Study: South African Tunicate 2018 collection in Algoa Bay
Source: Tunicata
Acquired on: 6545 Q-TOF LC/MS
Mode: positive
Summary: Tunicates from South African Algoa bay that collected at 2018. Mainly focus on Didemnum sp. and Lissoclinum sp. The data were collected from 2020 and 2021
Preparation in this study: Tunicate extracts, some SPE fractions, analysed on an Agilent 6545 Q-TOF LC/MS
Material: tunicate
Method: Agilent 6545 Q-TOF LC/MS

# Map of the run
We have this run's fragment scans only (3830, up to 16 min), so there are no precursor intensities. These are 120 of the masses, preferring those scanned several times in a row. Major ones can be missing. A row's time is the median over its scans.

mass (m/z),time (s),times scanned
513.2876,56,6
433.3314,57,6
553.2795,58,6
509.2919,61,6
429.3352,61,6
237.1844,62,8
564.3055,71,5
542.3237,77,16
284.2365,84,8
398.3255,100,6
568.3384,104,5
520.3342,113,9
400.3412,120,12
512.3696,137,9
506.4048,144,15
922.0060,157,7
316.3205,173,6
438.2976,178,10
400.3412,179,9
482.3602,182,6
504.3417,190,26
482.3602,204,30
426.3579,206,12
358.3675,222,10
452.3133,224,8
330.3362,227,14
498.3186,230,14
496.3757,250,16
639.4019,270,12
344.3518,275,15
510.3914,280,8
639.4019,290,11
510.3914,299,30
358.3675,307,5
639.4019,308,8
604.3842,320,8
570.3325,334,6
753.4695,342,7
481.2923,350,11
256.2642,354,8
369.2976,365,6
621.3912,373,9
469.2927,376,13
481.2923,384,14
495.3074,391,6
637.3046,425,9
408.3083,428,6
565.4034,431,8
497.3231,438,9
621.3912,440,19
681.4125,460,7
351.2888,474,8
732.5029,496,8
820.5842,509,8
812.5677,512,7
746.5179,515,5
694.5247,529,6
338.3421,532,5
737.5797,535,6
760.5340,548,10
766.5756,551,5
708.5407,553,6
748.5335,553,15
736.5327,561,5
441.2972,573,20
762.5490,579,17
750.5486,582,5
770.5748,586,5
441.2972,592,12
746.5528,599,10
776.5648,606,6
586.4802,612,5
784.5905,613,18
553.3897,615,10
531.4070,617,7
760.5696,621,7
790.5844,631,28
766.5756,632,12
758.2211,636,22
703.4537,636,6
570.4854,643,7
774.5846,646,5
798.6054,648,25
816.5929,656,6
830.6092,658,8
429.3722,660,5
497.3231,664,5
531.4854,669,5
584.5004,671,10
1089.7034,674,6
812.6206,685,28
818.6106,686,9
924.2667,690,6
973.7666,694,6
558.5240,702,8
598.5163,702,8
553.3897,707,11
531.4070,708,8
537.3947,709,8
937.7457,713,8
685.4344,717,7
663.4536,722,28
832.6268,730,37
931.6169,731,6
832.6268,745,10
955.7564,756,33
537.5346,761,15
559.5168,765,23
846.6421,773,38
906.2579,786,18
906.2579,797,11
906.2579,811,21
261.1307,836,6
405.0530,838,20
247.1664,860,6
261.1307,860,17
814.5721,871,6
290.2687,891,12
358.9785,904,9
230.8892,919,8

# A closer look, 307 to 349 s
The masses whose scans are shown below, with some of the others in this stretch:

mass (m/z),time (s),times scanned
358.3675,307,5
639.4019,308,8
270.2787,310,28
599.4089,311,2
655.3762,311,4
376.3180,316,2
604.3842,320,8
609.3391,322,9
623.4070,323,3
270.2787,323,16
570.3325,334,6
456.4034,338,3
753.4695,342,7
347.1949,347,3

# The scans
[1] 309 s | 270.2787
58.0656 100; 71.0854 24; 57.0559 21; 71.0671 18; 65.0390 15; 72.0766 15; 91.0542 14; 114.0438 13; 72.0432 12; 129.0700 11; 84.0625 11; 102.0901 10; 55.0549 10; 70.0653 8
Tentative composition C17H36NO+. Estimated probability 0.68.
Peaks:
  55.0549 C4H7+
  58.0656 C3H8N+
  65.0390 C5H5+
  70.0653 C4H8N+
  71.0854 C5H11+

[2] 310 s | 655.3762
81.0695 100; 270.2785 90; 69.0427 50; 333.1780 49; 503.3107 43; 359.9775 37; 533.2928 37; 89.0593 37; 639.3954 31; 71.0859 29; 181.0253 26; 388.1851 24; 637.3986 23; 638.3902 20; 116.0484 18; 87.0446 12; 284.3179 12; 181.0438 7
Small ions: 89.0593 C4H9O2+, 87.0446 C4H7O2+, 81.0695 C6H9+, 71.0859 C5H11+. Often a marker: 89.0593 (polyethylene glycol unit); isomers are possible.

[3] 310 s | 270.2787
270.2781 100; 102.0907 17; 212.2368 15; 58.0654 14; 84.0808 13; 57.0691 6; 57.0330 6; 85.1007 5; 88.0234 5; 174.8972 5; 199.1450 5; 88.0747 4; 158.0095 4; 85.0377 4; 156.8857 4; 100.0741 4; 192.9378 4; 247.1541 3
Likely formula C17H35NO ([M+H]+, ion C17H36NO+). Estimated probability 0.76.
Peaks:
  57.0330 C3H5O+
  57.0691 C4H9+
  58.0654 C3H8N+
  84.0808 C5H10N+
  85.1007 C6H13+
  88.0747 C4H10NO+
  102.0907 C5H12NO+
  212.2368 C14H30N+ (C3H6O lost)
  270.2781 C17H36NO+ precursor

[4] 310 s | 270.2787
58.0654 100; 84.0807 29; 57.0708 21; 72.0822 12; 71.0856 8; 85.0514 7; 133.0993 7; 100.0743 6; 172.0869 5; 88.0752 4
Ion formula C17H36NO+; adduct and structure open. A better scan would help confirm this. Estimated probability 0.94.
Peaks:
  57.0708 C4H9+
  58.0654 C3H8N+
  71.0856 C5H11+
  84.0807 C5H10N+
  88.0752 C4H10NO+

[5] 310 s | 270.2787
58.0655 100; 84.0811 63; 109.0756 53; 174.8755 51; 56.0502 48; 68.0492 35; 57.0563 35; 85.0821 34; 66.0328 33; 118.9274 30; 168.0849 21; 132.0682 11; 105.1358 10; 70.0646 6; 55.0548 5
Tentative composition C17H36NO+. Estimated probability 0.64.
Peaks:
  55.0548 C4H7+
  56.0502 C3H6N+
  58.0655 C3H8N+
  68.0492 C4H6N+
  70.0646 C4H8N+
  84.0811 C5H10N+

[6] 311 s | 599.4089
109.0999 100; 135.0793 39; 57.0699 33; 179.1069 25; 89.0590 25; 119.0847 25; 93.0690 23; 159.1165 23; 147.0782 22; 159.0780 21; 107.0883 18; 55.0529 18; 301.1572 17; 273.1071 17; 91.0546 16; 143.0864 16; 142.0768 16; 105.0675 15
Tentative composition C40H55O4+. Another ion of the same compound would help confirm this.

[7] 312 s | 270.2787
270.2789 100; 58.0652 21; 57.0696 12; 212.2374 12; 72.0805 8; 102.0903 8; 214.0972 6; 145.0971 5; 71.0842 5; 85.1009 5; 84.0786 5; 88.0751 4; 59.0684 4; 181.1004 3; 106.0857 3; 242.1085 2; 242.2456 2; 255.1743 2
Ion formula C17H36NO+; adduct and structure open. A better scan would help confirm this. Estimated probability 0.91.
Peaks:
  57.0696 C4H9+
  58.0652 C3H8N+
  72.0805 C4H10N+
  85.1009 C6H13+
  88.0751 C4H10NO+
  102.0903 C5H12NO+
  212.2374 C14H30N+ (C3H6O lost)
  270.2789 C17H36NO+ precursor

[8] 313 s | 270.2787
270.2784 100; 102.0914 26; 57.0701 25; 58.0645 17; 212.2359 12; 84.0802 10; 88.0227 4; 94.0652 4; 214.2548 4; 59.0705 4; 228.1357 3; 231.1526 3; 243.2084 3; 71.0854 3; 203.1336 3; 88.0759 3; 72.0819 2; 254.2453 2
Tentative composition C17H36NO+. A better scan would help confirm this. Estimated probability 0.89.
Peaks:
  57.0701 C4H9+
  58.0645 C3H8N+
  71.0854 C5H11+
  84.0802 C5H10N+
  88.0759 C4H10NO+
  102.0914 C5H12NO+
  270.2784 C17H36NO+ precursor

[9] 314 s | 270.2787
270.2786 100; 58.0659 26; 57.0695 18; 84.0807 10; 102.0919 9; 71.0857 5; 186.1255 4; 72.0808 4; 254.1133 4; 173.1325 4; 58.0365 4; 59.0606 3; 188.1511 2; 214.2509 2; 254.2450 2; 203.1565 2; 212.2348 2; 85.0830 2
Likely formula C17H35NO ([M+H]+, ion C17H36NO+). A better scan would help confirm this. Estimated probability 0.91.
Peaks:
  57.0695 C4H9+
  58.0659 C3H8N+
  71.0857 C5H11+
  72.0808 C4H10N+
  84.0807 C5H10N+
  102.0919 C5H12NO+
  270.2786 C17H36NO+ precursor
Ranked candidates for C17H35NO [M+H]+:
  4-tridecylmorpholine, CCCCCCCCCCCCCN1CCOCC1 (0.34)
  not listed (0.66)

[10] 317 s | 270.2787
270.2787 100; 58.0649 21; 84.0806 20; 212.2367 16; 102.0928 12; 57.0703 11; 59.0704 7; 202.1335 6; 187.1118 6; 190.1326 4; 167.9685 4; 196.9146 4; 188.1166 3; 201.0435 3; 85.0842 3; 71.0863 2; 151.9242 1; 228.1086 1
Tentative composition C17H36NO+. A better scan would help confirm this. Estimated probability 0.89.
Peaks:
  57.0703 C4H9+
  58.0649 C3H8N+
  71.0863 C5H11+
  84.0806 C5H10N+
  212.2367 C14H30N+ (C3H6O lost)
  270.2787 C17H36NO+ precursor

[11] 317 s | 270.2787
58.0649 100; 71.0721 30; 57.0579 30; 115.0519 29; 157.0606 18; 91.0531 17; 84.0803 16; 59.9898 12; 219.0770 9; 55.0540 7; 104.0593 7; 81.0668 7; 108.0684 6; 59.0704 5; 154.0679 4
Ion formula C17H36NO+; adduct and structure open. A better scan would help confirm this. Estimated probability 0.98.
Peaks:
  55.0540 C4H7+
  58.0649 C3H8N+
  84.0803 C5H10N+

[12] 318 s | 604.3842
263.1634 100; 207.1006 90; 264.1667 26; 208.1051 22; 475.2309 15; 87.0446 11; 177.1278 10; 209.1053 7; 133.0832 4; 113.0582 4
[M+NH4]+ of C34H50O8, probably Cc1cc(CCC(=O)OCCOCCOCCOC(=O)CCc2cc(C)c(O)c(C(C)(C)C)c2)cc(C(C)(C)C)c1O. Estimated probability 0.73. Likely class: Benzene and substituted derivatives.
Peaks:
  87.0446 C4H7O2+
  177.1278 C12H17O+ (piece *Cc1cc(C)c(O)c(C(C)(C)C)c1)
  207.1006 C12H15O3+
  263.1634 C16H23O3+ (piece *CCOC(=O)CCc1cc(C)c(O)c(C(C)(C)C)c1)
  475.2309 C26H35O8+
Ranked candidates for C34H50O8 [M+NH4]+:
  Cc1cc(CCC(=O)OCCOCCOCCOC(=O)CCc2cc(C)c(O)c(C(C)(C)C)c2)cc(C(C)(C)C)c1O (0.73)
  Cc1cc(O)c(C(C)(C)C)cc1CCC(=O)OCCOCCOCCOC(=O)CCc1cc(C(C)(C)C)c(O)cc1C (0.05)
  not listed (0.22)

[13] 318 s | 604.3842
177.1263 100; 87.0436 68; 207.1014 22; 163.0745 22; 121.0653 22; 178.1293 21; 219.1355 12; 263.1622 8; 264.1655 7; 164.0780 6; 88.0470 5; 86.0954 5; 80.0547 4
[M+NH4]+ of C34H50O8, probably Cc1cc(CCC(=O)OCCOCCOCCOC(=O)CCc2cc(C)c(O)c(C(C)(C)C)c2)cc(C(C)(C)C)c1O. Estimated probability 0.83. Likely class: Benzene and substituted derivatives.
Peaks:
  87.0436 C4H7O2+
  121.0653 C8H9O+
  163.0745 C10H11O2+
  177.1263 C12H17O+ (piece *Cc1cc(C)c(O)c(C(C)(C)C)c1)
  207.1014 C12H15O3+
Ranked candidates for C34H50O8 [M+NH4]+:
  Cc1cc(CCC(=O)OCCOCCOCCOC(=O)CCc2cc(C)c(O)c(C(C)(C)C)c2)cc(C(C)(C)C)c1O (0.83)
  not listed (0.17)

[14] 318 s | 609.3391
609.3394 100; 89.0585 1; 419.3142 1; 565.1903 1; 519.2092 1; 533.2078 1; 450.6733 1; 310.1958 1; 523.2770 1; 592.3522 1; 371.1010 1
Tentative composition C34H50NaO8+. A better scan would help confirm this.

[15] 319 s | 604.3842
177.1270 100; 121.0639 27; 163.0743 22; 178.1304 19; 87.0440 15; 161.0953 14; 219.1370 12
[M+NH4]+ of C34H50O8, probably Cc1cc(CCC(=O)OCCOCCOCCOC(=O)CCc2cc(C)c(O)c(C(C)(C)C)c2)cc(C(C)(C)C)c1O. Estimated probability 0.72. Likely class: Benzene and substituted derivatives.
Peaks:
  87.0440 C4H7O2+
  121.0639 C8H9O+
  161.0953 C11H13O+
  163.0743 C10H11O2+
  177.1270 C12H17O+ (piece *Cc1cc(C)c(O)c(C(C)(C)C)c1)
  219.1370 C14H19O2+ (piece *C(=O)CCc1cc(C)c(O)c(C(C)(C)C)c1)
Ranked candidates for C34H50O8 [M+NH4]+:
  Cc1cc(CCC(=O)OCCOCCOCCOC(=O)CCc2cc(C)c(O)c(C(C)(C)C)c2)cc(C(C)(C)C)c1O (0.72)
  Cc1cc(CCC(=O)OCCOCCOCCOC(=O)CCc2cc(C)c(O)c(C(C)(C)C)c2)cc(CC(C)C)c1O (0.03)
  not listed (0.25)

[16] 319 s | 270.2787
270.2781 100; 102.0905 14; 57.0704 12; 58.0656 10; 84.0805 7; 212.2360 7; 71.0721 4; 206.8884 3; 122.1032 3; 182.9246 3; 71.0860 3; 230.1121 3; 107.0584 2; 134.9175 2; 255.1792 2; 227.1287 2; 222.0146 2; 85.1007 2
Likely formula C17H36NO ([M]+, ion C17H36NO+). Estimated probability 0.83.
Peaks:
  57.0704 C4H9+
  58.0656 C3H8N+
  71.0860 C5H11+
  84.0805 C5H10N+
  85.1007 C6H13+
  102.0905 C5H12NO+
  212.2360 C14H30N+ (C3H6O lost)
  270.2781 C17H36NO+ precursor
Ranked candidates for C17H36NO [M]+:
  dodecyl-[(E)-3-hydroxyprop-1-enyl]-dimethylazanium, CCCCCCCCCCCC[N+](C)(C)C=CCO (0.26)
  dodecyl-dimethyl-(oxiran-2-ylmethyl)azanium, CCCCCCCCCCCC[N+](C)(C)CC1CO1 (0.10)
  dodecyl-dimethyl-(2-oxopropyl)azanium, CCCCCCCCCCCC[N+](C)(C)CC(C)=O (0.04)
  not listed (0.60)

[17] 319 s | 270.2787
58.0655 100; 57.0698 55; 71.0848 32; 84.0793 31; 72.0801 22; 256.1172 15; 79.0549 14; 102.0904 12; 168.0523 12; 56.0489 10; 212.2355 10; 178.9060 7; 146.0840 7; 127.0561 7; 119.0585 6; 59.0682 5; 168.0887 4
Likely formula C17H36NO ([M]+, ion C17H36NO+). Estimated probability 0.85.
Peaks:
  56.0489 C3H6N+
  57.0698 C4H9+
  58.0655 C3H8N+
  71.0848 C5H11+
  72.0801 C4H10N+
  79.0549 C6H7+
  102.0904 C5H12NO+
Ranked candidates for C17H36NO [M]+:
  dodecyl-[(E)-3-hydroxyprop-1-enyl]-dimethylazanium, CCCCCCCCCCCC[N+](C)(C)C=CCO (0.27)
  dodecyl-dimethyl-(oxiran-2-ylmethyl)azanium, CCCCCCCCCCCC[N+](C)(C)CC1CO1 (0.10)
  dodecyl-dimethyl-(2-oxopropyl)azanium, CCCCCCCCCCCC[N+](C)(C)CC(C)=O (0.04)
  not listed (0.59)

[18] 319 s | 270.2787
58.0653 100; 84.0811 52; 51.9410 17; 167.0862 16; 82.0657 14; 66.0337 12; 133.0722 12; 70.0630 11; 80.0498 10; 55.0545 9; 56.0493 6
Tentative composition C17H36NO+. Estimated probability 0.65.
Peaks:
  55.0545 C4H7+
  56.0493 C3H6N+
  58.0653 C3H8N+
  82.0657 C5H8N+
  84.0811 C5H10N+
Ranked candidates:
  dodecyl-dimethyl-(oxiran-2-ylmethyl)azanium, CCCCCCCCCCCC[N+](C)(C)CC1CO1 as [M]+ (0.10)
  1-aminoheptadec-3-en-2-ol, CCCCCCCCCCCCCC=CC(O)CN as [M+H]+ (0.03)
  not listed (0.87)

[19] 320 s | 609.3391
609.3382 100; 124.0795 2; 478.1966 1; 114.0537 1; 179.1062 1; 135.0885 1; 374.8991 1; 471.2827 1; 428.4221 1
Tentative composition C34H50NaO8+. A better scan would help confirm this.

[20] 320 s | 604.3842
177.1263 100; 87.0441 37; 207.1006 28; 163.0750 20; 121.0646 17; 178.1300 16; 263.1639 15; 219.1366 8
[M+NH4]+ of C34H50O8, probably Cc1cc(CCC(=O)OCCOCCOCCOC(=O)CCc2cc(C)c(O)c(C(C)(C)C)c2)cc(C(C)(C)C)c1O. Estimated probability 0.85.
Peaks:
  87.0441 C4H7O2+
  121.0646 C8H9O+
  163.0750 C10H11O2+
  177.1263 C12H17O+ (piece *Cc1cc(C)c(O)c(C(C)(C)C)c1)
  207.1006 C12H15O3+
  219.1366 C14H19O2+ (piece *C(=O)CCc1cc(C)c(O)c(C(C)(C)C)c1)
  263.1639 C16H23O3+ (piece *CCOC(=O)CCc1cc(C)c(O)c(C(C)(C)C)c1)
Ranked candidates for C34H50O8 [M+NH4]+:
  Cc1cc(CCC(=O)OCCOCCOCCOC(=O)CCc2cc(C)c(O)c(C(C)(C)C)c2)cc(C(C)(C)C)c1O (0.85)
  not listed (0.15)

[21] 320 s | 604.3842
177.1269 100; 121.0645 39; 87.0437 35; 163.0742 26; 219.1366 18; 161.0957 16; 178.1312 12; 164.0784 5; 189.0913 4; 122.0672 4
[M+NH4]+ of C34H50O8, probably Cc1cc(CCC(=O)OCCOCCOCCOC(=O)CCc2cc(C)c(O)c(C(C)(C)C)c2)cc(C(C)(C)C)c1O. Estimated probability 0.72. Likely class: Benzene and substituted derivatives.
Peaks:
  87.0437 C4H7O2+
  121.0645 C8H9O+
  161.0957 C11H13O+
  177.1269 C12H17O+ (piece *Cc1cc(C)c(O)c(C(C)(C)C)c1)
  189.0913 C12H13O2+
  219.1366 C14H19O2+ (piece *C(=O)CCc1cc(C)c(O)c(C(C)(C)C)c1)
Ranked candidates for C34H50O8 [M+NH4]+:
  Cc1cc(CCC(=O)OCCOCCOCCOC(=O)CCc2cc(C)c(O)c(C(C)(C)C)c2)cc(C(C)(C)C)c1O (0.72)
  Cc1cc(CCC(=O)OCCOCCOCCOC(=O)CCc2cc(C)c(O)c(C(C)(C)C)c2)cc(CC(C)C)c1O (0.03)
  not listed (0.25)

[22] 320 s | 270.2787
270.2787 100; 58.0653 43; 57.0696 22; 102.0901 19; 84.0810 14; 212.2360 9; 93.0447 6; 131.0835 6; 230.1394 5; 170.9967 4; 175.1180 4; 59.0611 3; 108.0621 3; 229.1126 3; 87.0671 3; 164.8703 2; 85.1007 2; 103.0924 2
Likely formula C17H35NO ([M+H]+, ion C17H36NO+). A better scan would help confirm this. Estimated probability 0.75.
Peaks:
  57.0696 C4H9+
  58.0653 C3H8N+
  84.0810 C5H10N+
  85.1007 C6H13+
  212.2360 C14H30N+ (C3H6O lost)
  270.2787 C17H36NO+ precursor

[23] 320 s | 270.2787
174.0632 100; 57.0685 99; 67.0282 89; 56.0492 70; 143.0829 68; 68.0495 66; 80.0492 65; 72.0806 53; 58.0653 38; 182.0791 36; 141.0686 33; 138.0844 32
Ion formula C17H36NO+; adduct and structure open. A better scan would help confirm this.

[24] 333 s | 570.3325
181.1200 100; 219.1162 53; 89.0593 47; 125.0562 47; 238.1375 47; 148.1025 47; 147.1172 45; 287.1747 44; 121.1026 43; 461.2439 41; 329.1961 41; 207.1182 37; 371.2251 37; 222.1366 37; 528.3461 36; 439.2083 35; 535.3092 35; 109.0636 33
Small ions: 147.1172 C11H15+, 89.0593 C4H9O2+. Often a marker: 89.0593 (polyethylene glycol unit); isomers are possible.

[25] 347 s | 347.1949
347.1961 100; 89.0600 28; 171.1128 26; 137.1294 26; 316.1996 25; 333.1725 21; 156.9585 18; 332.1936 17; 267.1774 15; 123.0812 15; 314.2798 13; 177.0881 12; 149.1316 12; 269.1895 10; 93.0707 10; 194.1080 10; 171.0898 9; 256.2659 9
Small ions: 149.1316 C11H17+, 123.0812 C8H11O+, 89.0600 C4H9O2+. Often a marker: 89.0600 (polyethylene glycol unit); isomers are possible.

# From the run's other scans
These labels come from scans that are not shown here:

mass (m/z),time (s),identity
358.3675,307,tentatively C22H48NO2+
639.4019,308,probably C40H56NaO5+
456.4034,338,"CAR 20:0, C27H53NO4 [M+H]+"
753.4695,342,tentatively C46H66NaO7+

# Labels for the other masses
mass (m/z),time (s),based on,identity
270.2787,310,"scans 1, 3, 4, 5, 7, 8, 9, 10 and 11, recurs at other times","probably C17H35NO [M+H]+ (perhaps background, or a peak's tail)"
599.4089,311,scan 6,tentatively C40H55O4+
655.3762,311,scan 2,unlabelled
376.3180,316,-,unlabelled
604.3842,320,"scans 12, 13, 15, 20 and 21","likely Cc1cc(CCC(=O)OCCOCCOCCOC(=O)CCc2cc(C)c(O)c(C(C)(C)C)c2)cc(C(C)(C)C)c1O, C34H50O8 [M+NH4]+, usually a lab contaminant"
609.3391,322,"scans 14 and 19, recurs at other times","tentatively C34H50NaO8+ (perhaps background, or a peak's tail)"
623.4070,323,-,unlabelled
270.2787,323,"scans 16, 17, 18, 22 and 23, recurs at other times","probably C17H36NO [M]+ (perhaps background, or a peak's tail)"
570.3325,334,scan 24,unlabelled
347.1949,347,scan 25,unlabelled